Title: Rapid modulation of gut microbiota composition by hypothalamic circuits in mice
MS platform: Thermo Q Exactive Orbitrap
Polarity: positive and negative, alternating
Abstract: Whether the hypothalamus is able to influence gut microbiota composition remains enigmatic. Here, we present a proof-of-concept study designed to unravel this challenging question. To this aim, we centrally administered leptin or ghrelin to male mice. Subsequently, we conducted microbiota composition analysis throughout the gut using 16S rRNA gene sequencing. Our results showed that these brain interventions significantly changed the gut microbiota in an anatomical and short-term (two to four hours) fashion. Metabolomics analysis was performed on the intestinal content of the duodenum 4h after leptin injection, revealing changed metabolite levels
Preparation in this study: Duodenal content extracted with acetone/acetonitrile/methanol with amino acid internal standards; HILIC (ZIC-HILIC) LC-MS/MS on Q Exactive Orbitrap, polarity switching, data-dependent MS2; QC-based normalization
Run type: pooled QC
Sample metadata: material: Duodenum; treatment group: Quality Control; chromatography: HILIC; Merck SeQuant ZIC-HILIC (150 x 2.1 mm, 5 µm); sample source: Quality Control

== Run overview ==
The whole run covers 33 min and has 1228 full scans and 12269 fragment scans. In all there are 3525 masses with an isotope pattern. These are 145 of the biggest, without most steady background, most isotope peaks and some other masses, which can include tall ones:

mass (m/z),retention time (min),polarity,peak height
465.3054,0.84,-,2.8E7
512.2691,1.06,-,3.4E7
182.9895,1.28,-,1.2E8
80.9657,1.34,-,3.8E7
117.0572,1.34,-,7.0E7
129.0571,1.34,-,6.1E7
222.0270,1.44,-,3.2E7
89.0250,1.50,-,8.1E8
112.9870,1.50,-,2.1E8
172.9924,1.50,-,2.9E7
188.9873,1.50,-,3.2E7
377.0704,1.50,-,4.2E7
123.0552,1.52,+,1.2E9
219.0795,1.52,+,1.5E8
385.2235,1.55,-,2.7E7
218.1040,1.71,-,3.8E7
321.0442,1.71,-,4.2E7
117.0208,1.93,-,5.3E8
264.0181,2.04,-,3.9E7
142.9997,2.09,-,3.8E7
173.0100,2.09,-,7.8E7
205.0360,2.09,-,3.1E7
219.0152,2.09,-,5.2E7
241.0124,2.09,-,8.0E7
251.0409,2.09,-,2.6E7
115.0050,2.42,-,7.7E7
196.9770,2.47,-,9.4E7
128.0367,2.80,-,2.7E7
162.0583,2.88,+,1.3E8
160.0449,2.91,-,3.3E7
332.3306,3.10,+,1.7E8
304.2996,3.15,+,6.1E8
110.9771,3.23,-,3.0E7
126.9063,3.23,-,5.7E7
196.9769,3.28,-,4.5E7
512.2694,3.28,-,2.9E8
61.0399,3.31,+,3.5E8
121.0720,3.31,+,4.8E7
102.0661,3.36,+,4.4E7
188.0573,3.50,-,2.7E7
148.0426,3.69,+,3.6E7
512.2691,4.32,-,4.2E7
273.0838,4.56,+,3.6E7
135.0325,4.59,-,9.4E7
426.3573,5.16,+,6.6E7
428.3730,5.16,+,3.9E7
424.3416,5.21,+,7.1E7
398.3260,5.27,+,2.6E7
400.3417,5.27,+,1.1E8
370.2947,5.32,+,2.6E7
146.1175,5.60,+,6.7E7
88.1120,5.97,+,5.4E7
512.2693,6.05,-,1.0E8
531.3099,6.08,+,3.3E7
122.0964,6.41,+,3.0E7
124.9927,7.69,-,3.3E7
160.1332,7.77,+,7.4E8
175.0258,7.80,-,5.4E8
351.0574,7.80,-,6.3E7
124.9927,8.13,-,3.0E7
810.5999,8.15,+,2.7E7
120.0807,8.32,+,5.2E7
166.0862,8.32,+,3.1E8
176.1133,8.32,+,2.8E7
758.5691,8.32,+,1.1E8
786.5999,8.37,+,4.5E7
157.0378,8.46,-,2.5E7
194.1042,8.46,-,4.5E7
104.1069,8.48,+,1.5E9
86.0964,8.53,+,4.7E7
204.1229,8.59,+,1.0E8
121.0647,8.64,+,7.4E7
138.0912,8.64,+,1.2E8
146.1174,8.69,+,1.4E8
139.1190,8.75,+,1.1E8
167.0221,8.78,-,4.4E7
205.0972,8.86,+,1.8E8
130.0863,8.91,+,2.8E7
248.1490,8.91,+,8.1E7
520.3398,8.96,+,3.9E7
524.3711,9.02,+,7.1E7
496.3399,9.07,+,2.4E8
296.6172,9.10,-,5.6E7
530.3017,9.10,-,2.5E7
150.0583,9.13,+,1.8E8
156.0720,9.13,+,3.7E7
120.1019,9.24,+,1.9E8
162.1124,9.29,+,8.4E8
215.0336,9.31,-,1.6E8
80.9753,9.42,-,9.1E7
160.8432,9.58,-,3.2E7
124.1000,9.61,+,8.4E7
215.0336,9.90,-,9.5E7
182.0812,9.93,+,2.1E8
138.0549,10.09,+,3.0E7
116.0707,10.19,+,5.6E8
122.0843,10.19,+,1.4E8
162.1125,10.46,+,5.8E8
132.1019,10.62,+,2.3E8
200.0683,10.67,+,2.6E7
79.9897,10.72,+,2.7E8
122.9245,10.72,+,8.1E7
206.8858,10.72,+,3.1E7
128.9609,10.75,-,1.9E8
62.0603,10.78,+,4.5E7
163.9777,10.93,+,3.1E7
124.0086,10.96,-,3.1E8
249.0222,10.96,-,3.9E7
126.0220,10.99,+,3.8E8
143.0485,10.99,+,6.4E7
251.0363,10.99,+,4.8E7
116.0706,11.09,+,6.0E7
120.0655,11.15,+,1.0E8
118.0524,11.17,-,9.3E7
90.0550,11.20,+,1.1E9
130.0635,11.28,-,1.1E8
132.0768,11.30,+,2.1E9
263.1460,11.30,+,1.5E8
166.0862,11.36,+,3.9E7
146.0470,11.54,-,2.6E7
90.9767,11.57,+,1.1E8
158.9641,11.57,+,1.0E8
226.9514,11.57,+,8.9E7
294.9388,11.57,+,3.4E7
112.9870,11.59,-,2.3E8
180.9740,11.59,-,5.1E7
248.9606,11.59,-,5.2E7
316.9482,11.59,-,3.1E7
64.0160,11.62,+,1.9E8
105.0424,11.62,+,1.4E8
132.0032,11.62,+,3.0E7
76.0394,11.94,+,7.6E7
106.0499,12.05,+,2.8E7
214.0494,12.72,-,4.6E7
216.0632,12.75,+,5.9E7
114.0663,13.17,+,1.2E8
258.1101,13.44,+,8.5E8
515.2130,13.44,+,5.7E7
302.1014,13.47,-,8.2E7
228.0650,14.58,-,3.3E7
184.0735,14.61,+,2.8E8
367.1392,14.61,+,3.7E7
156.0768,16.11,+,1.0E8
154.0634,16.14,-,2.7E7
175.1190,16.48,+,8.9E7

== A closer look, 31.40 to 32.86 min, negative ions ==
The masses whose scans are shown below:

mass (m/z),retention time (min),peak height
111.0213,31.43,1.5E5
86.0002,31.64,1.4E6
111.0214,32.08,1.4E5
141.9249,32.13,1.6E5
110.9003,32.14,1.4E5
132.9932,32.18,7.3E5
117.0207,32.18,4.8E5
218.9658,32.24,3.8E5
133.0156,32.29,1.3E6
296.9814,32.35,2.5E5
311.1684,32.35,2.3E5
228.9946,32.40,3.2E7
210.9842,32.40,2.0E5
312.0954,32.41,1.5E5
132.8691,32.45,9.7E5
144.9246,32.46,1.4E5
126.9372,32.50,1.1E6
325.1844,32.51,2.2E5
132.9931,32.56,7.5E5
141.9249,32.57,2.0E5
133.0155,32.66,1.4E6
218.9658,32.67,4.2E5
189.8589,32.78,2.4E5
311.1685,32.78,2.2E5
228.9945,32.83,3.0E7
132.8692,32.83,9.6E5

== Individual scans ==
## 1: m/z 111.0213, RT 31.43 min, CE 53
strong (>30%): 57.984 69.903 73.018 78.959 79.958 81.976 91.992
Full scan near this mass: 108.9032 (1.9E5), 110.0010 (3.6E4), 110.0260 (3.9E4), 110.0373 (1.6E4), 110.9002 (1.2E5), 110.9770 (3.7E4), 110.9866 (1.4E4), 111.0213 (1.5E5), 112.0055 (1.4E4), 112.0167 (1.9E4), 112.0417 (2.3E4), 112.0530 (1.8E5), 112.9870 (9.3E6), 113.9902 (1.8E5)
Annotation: Likely inorganic or metal-containing ion. (p = 0.65) The spectrum may be mixed.

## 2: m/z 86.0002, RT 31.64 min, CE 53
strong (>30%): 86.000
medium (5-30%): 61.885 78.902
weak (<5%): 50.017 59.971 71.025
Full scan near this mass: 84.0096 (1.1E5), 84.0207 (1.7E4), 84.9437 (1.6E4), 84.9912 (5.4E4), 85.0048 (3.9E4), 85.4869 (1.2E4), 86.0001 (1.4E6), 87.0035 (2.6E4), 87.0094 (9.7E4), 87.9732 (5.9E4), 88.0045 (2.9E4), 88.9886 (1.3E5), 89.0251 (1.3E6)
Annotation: Likely inorganic or metal-containing ion. (p = 0.65)

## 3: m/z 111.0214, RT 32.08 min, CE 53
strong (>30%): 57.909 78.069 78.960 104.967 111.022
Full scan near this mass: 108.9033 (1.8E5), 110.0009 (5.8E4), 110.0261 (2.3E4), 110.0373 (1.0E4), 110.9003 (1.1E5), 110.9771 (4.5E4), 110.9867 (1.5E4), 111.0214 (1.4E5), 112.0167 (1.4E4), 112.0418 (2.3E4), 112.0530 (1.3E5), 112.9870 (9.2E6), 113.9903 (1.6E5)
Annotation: Likely inorganic or metal-containing ion. (p = 0.65) The spectrum may be mixed.

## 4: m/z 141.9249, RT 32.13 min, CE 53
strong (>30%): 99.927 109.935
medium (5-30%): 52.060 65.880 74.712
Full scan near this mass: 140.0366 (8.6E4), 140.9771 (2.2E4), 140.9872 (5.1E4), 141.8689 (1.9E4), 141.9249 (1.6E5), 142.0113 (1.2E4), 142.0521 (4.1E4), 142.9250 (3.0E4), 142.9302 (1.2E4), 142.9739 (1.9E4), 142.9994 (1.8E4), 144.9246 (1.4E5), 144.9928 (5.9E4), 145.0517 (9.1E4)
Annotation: Likely inorganic or metal-containing ion. (p = 0.80)

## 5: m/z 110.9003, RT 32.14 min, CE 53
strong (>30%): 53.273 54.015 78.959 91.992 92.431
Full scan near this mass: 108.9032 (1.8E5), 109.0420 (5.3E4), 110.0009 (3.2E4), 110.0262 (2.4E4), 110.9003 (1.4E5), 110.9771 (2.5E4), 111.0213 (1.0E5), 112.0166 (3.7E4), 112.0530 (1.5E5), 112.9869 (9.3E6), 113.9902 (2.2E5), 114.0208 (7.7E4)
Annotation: Likely inorganic or metal-containing ion. This scan alone may not settle the call. (p = 0.78)

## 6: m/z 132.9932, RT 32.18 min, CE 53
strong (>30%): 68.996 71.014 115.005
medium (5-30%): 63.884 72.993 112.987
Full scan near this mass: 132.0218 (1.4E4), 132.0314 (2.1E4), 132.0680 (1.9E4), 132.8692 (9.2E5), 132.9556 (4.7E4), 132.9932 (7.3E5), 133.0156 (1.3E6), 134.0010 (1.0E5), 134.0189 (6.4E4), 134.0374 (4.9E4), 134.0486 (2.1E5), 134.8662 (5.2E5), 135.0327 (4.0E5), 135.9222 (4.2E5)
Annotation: By mass alone: 71.014 C3H3O2-. No confident formula. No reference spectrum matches. The spectrum may be mixed.

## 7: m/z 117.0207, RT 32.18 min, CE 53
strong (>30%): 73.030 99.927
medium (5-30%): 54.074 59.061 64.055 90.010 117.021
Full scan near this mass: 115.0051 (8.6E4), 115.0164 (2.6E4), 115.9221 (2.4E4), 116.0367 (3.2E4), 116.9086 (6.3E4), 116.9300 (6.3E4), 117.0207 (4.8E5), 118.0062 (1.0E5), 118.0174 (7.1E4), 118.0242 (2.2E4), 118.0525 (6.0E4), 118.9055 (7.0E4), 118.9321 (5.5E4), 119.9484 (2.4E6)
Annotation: Likely inorganic or metal-containing ion. This scan alone may not settle the call. (p = 0.78)

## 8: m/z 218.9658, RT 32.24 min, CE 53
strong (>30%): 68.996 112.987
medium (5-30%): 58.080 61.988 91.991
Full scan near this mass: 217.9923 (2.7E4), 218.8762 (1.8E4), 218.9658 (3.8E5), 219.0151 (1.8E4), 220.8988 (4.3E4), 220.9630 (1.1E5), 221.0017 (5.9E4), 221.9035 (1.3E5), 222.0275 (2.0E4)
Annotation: Tentative composition C3H2ClF6O2-. This scan alone may not settle the call.

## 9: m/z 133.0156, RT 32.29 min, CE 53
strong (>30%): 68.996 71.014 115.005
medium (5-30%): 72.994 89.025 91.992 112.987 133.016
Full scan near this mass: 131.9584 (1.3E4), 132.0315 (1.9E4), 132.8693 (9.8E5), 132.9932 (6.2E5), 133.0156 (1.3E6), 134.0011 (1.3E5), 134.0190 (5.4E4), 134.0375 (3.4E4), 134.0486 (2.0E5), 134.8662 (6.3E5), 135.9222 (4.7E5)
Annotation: Tentative composition C5HN4O-. This scan alone may not settle the call. Much of the strong signal is not assigned to this ion. The spectrum may be mixed.

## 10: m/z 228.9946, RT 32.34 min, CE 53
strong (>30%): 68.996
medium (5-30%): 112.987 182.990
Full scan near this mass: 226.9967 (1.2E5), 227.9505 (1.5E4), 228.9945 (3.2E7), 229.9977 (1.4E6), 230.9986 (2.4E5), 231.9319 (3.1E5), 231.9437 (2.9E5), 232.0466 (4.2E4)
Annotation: Tentative composition C4H3F6O4-. (p = 0.84).
Peak assignments:
68.996: CF3-
182.990: C3HF6O2-

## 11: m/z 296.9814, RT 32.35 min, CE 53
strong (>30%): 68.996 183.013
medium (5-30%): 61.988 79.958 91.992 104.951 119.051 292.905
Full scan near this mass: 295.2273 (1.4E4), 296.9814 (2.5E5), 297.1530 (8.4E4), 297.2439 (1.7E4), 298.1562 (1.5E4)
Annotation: Tentative composition C5H4F6NaO6-. Another ion of the same compound would help confirm this. Much of the strong signal is not assigned to this ion.

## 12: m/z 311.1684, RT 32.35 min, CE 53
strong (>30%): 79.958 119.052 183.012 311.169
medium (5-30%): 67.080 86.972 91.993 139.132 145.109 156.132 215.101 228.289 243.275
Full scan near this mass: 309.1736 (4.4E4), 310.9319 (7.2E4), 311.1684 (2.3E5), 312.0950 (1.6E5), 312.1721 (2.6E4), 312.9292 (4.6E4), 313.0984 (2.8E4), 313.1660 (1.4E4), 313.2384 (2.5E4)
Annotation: The ion is C17H27O3S-. This scan alone may not settle the call.

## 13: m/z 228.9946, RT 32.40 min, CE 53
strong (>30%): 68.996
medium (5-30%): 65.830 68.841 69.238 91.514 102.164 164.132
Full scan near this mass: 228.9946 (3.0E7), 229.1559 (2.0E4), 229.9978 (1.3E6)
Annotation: The ion is C4H3F6O4-. (p = 0.97). Likely class: Organooxygen compounds. This scan alone may not settle the call.
Peak assignments:
68.996: CF3-

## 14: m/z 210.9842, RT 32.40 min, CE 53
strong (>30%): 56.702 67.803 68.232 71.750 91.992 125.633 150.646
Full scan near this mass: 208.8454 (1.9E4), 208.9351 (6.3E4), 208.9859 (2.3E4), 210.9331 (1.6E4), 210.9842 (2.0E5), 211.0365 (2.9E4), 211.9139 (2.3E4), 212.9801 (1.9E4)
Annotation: Tentative composition C4HF6O3-. Another ion of the same compound would help confirm this. Much of the strong signal is not assigned to this ion.

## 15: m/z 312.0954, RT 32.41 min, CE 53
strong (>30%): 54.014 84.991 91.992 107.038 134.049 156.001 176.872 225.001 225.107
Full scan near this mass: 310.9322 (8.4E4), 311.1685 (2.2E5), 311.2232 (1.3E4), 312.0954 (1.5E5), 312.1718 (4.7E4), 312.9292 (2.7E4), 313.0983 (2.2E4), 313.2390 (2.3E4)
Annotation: Tentative composition C11H14N5O6-. This scan alone may not settle the call. Much of the strong signal is not assigned to this ion.

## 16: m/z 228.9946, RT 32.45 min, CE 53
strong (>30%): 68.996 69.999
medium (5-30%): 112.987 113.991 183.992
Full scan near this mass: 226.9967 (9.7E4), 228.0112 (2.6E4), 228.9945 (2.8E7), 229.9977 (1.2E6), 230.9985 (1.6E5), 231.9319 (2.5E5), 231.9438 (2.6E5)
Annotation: The ion is C4H3F6O4-. This scan alone may not settle the call. (p = 0.97).
Peak assignments:
68.996: CF3-

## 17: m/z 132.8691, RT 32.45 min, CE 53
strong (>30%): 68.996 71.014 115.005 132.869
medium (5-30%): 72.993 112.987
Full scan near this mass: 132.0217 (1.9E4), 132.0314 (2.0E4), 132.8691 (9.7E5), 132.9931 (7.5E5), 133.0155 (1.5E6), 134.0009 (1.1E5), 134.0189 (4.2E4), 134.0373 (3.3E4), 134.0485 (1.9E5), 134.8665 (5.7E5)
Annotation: No confident formula. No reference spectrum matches. The spectrum may be mixed.

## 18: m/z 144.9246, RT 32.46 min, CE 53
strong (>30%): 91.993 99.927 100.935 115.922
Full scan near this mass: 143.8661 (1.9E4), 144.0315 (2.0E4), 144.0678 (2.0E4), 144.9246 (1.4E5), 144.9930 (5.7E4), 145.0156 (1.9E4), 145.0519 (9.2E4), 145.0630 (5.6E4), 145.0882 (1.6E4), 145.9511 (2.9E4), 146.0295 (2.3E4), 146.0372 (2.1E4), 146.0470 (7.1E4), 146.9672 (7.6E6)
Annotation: Likely inorganic or metal-containing ion. (p = 0.80) The spectrum may be mixed.

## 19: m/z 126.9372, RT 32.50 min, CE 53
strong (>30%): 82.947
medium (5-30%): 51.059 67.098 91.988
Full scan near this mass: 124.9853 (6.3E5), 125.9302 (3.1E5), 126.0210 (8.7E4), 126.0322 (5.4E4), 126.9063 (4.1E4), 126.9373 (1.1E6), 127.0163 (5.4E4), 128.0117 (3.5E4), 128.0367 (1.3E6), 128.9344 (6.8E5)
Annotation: Likely inorganic or metal-containing ion. This scan alone may not settle the call. (p = 0.78)

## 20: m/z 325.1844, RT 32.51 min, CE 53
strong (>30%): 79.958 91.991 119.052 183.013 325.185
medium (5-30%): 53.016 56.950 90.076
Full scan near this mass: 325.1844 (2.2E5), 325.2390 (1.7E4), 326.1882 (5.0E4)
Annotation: The ion is C18H29O3S-. This scan alone may not settle the call.

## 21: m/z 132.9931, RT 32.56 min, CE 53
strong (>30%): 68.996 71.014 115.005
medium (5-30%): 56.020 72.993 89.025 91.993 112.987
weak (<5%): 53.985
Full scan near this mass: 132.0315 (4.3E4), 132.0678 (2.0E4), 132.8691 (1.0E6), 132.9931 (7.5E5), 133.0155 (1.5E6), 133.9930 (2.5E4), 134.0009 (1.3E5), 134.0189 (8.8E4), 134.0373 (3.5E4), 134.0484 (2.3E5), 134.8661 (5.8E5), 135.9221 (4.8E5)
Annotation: By mass alone: 71.014 C3H3O2-. No confident formula. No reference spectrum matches. The spectrum may be mixed.

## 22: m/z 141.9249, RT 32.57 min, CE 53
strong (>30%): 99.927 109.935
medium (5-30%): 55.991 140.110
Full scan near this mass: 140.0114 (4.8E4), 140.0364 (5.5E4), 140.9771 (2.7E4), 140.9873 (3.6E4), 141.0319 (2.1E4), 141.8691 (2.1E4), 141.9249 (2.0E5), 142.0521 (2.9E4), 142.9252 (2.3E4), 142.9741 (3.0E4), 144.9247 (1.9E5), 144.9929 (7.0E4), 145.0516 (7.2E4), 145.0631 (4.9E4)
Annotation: Likely inorganic or metal-containing ion. (p = 0.65)

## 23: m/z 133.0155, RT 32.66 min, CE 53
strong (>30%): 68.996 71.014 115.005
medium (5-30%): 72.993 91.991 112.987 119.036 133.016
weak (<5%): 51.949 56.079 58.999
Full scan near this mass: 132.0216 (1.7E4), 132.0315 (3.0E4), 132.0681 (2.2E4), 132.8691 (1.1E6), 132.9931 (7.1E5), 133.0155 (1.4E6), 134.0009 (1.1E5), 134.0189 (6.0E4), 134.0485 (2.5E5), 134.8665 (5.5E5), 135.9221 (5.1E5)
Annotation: Neutral losses: H2O to 115.005. By mass alone: 72.993 C2HO3-, 71.014 C3H3O2-. No confident formula. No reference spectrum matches. The spectrum may be mixed.

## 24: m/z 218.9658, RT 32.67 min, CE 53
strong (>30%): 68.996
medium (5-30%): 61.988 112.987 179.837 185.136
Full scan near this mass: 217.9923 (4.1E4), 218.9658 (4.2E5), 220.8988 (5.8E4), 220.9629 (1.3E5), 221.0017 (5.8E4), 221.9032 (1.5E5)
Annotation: Tentative composition C3H2ClF6O2-. This scan alone may not settle the call. (p = 0.82).
Peak assignments:
68.996: CF3-

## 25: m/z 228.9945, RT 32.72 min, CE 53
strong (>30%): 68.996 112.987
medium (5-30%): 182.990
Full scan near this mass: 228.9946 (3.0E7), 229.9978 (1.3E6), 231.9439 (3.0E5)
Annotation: Tentative composition C4H3F6O4-. (p = 0.84).
Peak assignments:
68.996: CF3-
182.990: C3HF6O2-

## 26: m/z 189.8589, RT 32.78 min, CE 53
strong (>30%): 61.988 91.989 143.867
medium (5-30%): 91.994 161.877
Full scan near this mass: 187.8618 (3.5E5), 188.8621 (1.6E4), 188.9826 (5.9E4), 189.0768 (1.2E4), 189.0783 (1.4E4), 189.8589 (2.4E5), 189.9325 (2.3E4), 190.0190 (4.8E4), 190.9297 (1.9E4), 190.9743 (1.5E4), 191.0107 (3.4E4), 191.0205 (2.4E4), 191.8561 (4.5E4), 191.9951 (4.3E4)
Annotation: Likely inorganic or metal-containing ion. This scan alone may not settle the call. (p = 0.78)

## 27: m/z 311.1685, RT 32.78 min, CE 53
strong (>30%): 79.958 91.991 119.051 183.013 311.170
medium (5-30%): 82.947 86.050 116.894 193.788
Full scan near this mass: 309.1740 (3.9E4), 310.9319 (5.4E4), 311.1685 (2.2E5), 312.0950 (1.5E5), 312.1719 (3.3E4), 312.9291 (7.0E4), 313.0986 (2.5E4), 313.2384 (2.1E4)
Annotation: Likely formula C17H28O3S ([M-H]-, ion C17H27O3S-). (p = 0.93). Likely class: Benzene and substituted derivatives. This scan alone may not settle the call.
Ranked candidates for C17H28O3S [M-H]-:
C11-LAS, CCCCCCC(CCCC)c1ccc(S(=O)(=O)O)cc1: 0.10
4-undecan-3-ylbenzenesulfonic acid, CCCCCCCCC(CC)c1ccc(S(=O)(=O)O)cc1: 0.06
4-undecan-6-ylbenzenesulfonic acid, CCCCCC(CCCCC)c1ccc(S(=O)(=O)O)cc1: 0.05
4-undecan-4-ylbenzenesulfonic acid, CCCCCCCC(CCC)c1ccc(S(=O)(=O)O)cc1 (in silico): 0.04
not listed: 0.75
Peak assignments:
183.013: C8H7O3S-
311.170: precursor

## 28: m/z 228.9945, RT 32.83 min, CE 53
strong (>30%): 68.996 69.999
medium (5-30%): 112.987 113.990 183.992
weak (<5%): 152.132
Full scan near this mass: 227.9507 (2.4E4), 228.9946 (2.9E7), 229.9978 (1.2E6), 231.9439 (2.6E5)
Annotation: The ion is C4H3F6O4-. (p = 0.97). Likely class: Organooxygen compounds. This scan alone may not settle the call.
Peak assignments:
68.996: CF3-

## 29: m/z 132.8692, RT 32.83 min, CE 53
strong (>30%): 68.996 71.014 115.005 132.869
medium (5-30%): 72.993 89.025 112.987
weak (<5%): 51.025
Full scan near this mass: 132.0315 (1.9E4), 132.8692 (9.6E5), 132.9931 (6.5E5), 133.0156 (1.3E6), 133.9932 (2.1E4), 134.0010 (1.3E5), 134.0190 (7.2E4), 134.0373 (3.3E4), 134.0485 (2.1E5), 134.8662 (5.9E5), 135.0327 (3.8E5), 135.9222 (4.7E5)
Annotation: No confident formula. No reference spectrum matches. The spectrum may be mixed.

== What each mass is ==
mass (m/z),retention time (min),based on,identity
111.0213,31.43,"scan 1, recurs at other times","probably an inorganic or metal-containing ion (perhaps background, or a peak's tail)"
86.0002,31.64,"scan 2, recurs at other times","probably an inorganic or metal-containing ion (perhaps background, or a peak's tail)"
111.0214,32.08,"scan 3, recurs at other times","probably an inorganic or metal-containing ion (perhaps background, or a peak's tail)"
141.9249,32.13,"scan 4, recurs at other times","probably an inorganic or metal-containing ion (perhaps background, or a peak's tail)"
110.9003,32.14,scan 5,probably an inorganic or metal-containing ion
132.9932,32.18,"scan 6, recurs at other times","unknown (perhaps background, or a peak's tail)"
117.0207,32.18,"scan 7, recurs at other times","probably an inorganic or metal-containing ion (perhaps background, or a peak's tail)"
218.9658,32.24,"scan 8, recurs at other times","tentatively C3H2ClF6O2- (perhaps background, or a peak's tail)"
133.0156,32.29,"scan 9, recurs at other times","tentatively C5HN4O- (the spectrum may be mixed) (perhaps background, or a peak's tail)"
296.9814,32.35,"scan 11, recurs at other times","tentatively C5H4F6NaO6- (the spectrum may be mixed) (perhaps background, or a peak's tail)"
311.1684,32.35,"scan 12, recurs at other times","probably C17H27O3S- (perhaps background, or a peak's tail)"
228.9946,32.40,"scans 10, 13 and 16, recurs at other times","tentatively C4H3F6O4- (perhaps background, or a peak's tail)"
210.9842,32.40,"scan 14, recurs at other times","tentatively C4HF6O3- (the spectrum may be mixed) (perhaps background, or a peak's tail)"
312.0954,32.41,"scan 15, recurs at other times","tentatively C11H14N5O6- (the spectrum may be mixed) (perhaps background, or a peak's tail)"
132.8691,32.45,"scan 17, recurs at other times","unknown (perhaps background, or a peak's tail)"
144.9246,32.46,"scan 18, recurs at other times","probably an inorganic or metal-containing ion (perhaps background, or a peak's tail)"
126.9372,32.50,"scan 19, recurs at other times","probably an inorganic or metal-containing ion (perhaps background, or a peak's tail)"
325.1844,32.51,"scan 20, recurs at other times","probably C18H29O3S- (perhaps background, or a peak's tail)"
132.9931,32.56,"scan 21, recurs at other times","unknown (perhaps background, or a peak's tail)"
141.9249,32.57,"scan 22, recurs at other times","probably an inorganic or metal-containing ion (perhaps background, or a peak's tail)"
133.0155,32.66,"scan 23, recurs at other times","unknown (perhaps background, or a peak's tail)"
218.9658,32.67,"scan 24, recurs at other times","tentatively C3H2ClF6O2- (perhaps background, or a peak's tail)"
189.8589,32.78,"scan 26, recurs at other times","probably an inorganic or metal-containing ion (perhaps background, or a peak's tail)"
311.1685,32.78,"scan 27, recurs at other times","probably C17H28O3S [M-H]- (perhaps background, or a peak's tail)"
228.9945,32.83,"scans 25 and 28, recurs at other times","tentatively C4H3F6O4- (perhaps background, or a peak's tail)"
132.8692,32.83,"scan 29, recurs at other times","unknown (perhaps background, or a peak's tail)"